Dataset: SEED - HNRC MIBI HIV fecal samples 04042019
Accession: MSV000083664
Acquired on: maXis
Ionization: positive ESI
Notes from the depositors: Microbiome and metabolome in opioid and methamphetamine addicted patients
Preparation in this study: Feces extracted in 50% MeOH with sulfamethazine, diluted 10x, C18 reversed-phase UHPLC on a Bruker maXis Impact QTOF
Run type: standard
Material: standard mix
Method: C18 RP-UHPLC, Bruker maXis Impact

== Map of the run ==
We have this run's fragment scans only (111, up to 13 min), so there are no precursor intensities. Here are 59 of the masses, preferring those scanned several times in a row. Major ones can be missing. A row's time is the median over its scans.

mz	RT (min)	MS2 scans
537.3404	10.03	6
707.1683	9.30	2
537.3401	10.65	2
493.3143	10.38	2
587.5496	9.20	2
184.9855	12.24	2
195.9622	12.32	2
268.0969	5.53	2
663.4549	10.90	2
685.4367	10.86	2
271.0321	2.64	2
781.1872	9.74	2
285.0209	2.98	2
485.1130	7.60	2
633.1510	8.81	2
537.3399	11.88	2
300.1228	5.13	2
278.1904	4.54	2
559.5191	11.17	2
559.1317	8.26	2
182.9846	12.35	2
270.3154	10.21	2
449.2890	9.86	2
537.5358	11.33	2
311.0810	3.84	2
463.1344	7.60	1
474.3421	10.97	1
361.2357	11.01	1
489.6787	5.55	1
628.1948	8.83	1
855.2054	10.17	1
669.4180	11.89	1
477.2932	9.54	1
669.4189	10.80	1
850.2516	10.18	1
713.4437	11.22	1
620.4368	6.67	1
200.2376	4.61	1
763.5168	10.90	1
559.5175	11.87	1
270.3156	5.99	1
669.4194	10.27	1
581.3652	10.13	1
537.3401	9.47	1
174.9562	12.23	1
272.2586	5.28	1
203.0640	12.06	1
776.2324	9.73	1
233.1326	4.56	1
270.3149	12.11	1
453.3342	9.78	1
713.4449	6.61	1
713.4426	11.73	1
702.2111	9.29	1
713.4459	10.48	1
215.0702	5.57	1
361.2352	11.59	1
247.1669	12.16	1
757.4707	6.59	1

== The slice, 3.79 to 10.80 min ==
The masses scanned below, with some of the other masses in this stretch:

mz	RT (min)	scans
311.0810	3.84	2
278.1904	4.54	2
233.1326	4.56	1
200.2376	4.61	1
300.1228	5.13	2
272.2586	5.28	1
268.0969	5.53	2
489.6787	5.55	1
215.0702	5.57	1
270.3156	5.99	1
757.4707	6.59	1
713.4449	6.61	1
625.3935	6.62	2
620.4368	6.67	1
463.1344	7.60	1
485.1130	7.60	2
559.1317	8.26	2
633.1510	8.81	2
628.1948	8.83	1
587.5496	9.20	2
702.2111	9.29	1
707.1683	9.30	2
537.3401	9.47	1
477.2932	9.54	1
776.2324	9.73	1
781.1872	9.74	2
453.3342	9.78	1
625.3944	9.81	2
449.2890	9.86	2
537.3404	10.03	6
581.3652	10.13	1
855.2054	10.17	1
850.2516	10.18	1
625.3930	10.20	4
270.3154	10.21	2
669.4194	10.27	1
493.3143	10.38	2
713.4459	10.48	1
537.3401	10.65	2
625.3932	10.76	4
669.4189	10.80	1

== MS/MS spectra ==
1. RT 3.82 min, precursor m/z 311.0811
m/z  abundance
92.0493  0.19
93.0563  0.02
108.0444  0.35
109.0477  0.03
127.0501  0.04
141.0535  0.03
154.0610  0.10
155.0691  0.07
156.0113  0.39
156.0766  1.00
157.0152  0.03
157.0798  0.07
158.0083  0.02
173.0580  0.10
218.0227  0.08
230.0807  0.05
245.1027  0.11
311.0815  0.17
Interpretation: Likely Sulfadimethoxine, COc1cc(NS(=O)(=O)c2ccc(N)cc2)nc(OC)n1 (C12H14N4O4S, [M+H]+). Estimated probability 0.79.
Candidates for C12H14N4O4S [M+H]+, with the chance of each:
  Sulfadimethoxine, COc1cc(NS(=O)(=O)c2ccc(N)cc2)nc(OC)n1 (0.79)
  sulphamoprine, COc1cc(OC)nc(NS(=O)(=O)c2ccc(N)cc2)n1 (0.09)
  Sulfadoxine, COc1ncnc(NS(=O)(=O)c2ccc(N)cc2)c1OC (0.05)
  other (0.07)
Fragment ions:
  311.0815 C12H15N4O4S+ precursor
  245.1027 C12H13N4O2+ (H2O2S lost)
  218.0227 C6H8N3O4S+ (*S(=O)(=O)Nc1cc(OC)nc(OC)n1)
  156.0766 C6H10N3O2+ (*Nc1cc(OC)nc(OC)n1)
  156.0113 C6H6NO2S+ (*S(=O)(=O)c1ccc(N)cc1)
  155.0691 C8H11O3+
  154.0610 C6H8N3O2+ (*Nc1cc(OC)nc(OC)n1)
  127.0501 C5H7N2O2+
  108.0444 C6H6NO+
  92.0493 C6H6N+ (*c1ccc(N)cc1)

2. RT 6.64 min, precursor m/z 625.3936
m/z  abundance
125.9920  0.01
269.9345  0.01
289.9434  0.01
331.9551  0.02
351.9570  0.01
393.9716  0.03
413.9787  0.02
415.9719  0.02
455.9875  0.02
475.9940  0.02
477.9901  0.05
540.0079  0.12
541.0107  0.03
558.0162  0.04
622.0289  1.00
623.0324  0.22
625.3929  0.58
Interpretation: Composition C32H58NaO10+; not identified further. This ion alone may not settle the call. Some main peaks are unassigned, so the spectrum may be mixed.

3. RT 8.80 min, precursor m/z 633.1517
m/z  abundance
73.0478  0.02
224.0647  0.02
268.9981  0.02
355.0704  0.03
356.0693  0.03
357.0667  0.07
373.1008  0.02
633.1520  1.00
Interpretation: Reads as siloxane background ion. Estimated probability 0.95.

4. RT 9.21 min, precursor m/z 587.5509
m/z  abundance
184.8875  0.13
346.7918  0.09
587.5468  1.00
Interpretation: Composition C36H72N2NaO2+; not identified further. This ion alone may not settle the call.

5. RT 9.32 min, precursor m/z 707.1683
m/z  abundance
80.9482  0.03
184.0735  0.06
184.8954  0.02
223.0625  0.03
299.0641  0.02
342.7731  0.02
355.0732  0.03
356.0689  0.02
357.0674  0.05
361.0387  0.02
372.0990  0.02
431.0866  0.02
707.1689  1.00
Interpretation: Reads as siloxane background ion. This scan alone may not settle the call. Estimated probability 0.93.

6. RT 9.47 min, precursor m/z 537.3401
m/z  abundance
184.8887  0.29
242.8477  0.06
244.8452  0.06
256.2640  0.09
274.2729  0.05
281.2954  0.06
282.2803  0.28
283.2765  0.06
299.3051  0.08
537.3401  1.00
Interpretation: Composition C28H50NaO8+; not identified further. This ion alone may not settle the call.

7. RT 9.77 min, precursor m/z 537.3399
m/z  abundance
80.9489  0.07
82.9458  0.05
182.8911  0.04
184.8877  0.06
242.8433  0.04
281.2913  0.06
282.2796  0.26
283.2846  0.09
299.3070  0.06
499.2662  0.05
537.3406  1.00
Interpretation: Best ion formula, uncertain: C28H50NaO8+. This ion alone may not settle the call.

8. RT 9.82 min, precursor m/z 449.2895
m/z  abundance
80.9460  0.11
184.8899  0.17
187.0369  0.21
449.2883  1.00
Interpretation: Best ion formula, uncertain: C24H42NaO6+. This ion alone may not settle the call.

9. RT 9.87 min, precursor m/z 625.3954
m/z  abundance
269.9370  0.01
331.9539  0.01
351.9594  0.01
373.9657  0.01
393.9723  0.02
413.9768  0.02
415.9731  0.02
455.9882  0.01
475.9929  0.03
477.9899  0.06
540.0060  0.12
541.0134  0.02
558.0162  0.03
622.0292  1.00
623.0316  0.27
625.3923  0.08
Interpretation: Best ion formula, uncertain: C32H58NaO10+. This ion alone may not settle the call. Some main peaks are unassigned, so the spectrum may be mixed.

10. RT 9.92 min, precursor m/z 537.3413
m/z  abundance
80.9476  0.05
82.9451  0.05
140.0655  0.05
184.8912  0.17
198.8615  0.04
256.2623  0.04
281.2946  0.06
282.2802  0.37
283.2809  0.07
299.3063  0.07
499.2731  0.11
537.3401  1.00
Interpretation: Composition C28H50NaO8+; not identified further. This ion alone may not settle the call.

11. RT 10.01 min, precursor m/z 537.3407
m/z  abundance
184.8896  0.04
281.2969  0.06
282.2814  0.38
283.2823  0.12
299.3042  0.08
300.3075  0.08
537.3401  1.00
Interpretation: Composition C28H50NaO8+; not identified further. This ion alone may not settle the call.

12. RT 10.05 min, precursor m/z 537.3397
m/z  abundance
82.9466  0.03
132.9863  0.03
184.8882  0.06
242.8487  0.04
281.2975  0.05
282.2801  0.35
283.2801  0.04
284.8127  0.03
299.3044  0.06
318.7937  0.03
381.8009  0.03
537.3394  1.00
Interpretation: Best ion formula, uncertain: C28H50NaO8+. This ion alone may not settle the call.

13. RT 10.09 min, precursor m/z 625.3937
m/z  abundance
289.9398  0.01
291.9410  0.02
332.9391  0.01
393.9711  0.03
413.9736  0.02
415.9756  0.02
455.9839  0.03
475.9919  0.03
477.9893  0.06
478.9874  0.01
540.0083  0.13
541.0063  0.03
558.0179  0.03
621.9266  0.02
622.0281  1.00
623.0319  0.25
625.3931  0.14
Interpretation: Best ion formula, uncertain: C32H58NaO10+. This ion alone may not settle the call. Some main peaks are unassigned, so the spectrum may be mixed.

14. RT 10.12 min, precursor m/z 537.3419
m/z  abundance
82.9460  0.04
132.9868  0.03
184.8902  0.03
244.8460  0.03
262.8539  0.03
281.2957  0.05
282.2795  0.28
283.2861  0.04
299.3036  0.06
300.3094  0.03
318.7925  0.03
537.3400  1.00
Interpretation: Best ion formula, uncertain: C28H50NaO8+. This ion alone may not settle the call.

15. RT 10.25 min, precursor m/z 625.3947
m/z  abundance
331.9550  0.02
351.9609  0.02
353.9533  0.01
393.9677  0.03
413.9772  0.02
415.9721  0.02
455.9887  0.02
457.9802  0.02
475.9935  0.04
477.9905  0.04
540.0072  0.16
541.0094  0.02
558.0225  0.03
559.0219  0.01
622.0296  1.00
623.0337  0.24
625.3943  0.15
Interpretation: Best ion formula, uncertain: C32H58NaO10+. This ion alone may not settle the call. Some main peaks are unassigned, so the spectrum may be mixed.

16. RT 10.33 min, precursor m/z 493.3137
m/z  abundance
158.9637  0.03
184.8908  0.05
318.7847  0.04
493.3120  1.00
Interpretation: Composition C26H46NaO7+; not identified further. This ion alone may not settle the call.

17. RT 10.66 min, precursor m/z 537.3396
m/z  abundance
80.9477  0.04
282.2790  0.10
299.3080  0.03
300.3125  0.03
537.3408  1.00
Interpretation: Best ion formula, uncertain: C28H50NaO8+. This ion alone may not settle the call.

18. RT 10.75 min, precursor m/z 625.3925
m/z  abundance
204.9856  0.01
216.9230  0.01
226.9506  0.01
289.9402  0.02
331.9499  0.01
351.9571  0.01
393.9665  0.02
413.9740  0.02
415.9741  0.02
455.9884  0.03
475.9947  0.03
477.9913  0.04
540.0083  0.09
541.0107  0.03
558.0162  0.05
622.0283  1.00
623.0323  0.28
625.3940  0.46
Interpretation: Composition C32H58NaO10+; not identified further. This ion alone may not settle the call. Some main peaks are unassigned, so the spectrum may be mixed.

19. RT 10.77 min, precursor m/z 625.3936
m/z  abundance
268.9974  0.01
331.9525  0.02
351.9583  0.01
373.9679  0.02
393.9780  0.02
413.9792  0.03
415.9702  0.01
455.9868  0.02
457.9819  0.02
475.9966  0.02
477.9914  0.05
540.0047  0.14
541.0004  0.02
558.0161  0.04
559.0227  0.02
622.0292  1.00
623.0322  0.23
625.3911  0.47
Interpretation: Composition C32H58NaO10+; not identified further. This ion alone may not settle the call. Some main peaks are unassigned, so the spectrum may be mixed.

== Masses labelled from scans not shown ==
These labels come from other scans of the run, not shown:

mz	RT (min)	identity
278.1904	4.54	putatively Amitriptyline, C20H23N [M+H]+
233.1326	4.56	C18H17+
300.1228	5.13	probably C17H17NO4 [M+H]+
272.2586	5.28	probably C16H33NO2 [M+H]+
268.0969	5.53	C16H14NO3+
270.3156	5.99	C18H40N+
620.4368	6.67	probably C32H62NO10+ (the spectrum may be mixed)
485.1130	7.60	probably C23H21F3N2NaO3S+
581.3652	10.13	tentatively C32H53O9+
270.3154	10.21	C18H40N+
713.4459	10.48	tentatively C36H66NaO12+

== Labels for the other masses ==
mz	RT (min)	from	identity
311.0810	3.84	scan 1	likely Sulfadimethoxine, C12H14N4O4S [M+H]+, often an added standard
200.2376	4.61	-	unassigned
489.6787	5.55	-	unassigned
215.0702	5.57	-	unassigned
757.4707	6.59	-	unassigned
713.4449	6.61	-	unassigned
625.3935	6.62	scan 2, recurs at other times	probably C32H58NaO10+ (the spectrum may be mixed) (perhaps background, or a peak's tail)
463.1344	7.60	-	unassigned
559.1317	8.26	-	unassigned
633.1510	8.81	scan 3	probably a siloxane background ion
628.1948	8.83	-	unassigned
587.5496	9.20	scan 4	probably C36H72N2NaO2+
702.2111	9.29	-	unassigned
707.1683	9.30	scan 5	probably a siloxane background ion
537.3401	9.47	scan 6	probably C28H50NaO8+
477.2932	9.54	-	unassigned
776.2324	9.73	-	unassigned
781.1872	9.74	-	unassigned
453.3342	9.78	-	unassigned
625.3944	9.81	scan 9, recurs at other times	tentatively C32H58NaO10+ (the spectrum may be mixed) (perhaps background, or a peak's tail)
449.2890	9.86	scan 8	tentatively C24H42NaO6+
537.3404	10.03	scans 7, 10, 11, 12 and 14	tentatively C28H50NaO8+
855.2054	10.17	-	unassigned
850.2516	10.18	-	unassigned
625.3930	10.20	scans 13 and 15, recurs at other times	tentatively C32H58NaO10+ (the spectrum may be mixed) (perhaps background, or a peak's tail)
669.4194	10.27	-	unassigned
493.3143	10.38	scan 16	probably C26H46NaO7+
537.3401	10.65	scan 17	tentatively C28H50NaO8+
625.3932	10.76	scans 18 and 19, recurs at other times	probably C32H58NaO10+ (the spectrum may be mixed) (perhaps background, or a peak's tail)
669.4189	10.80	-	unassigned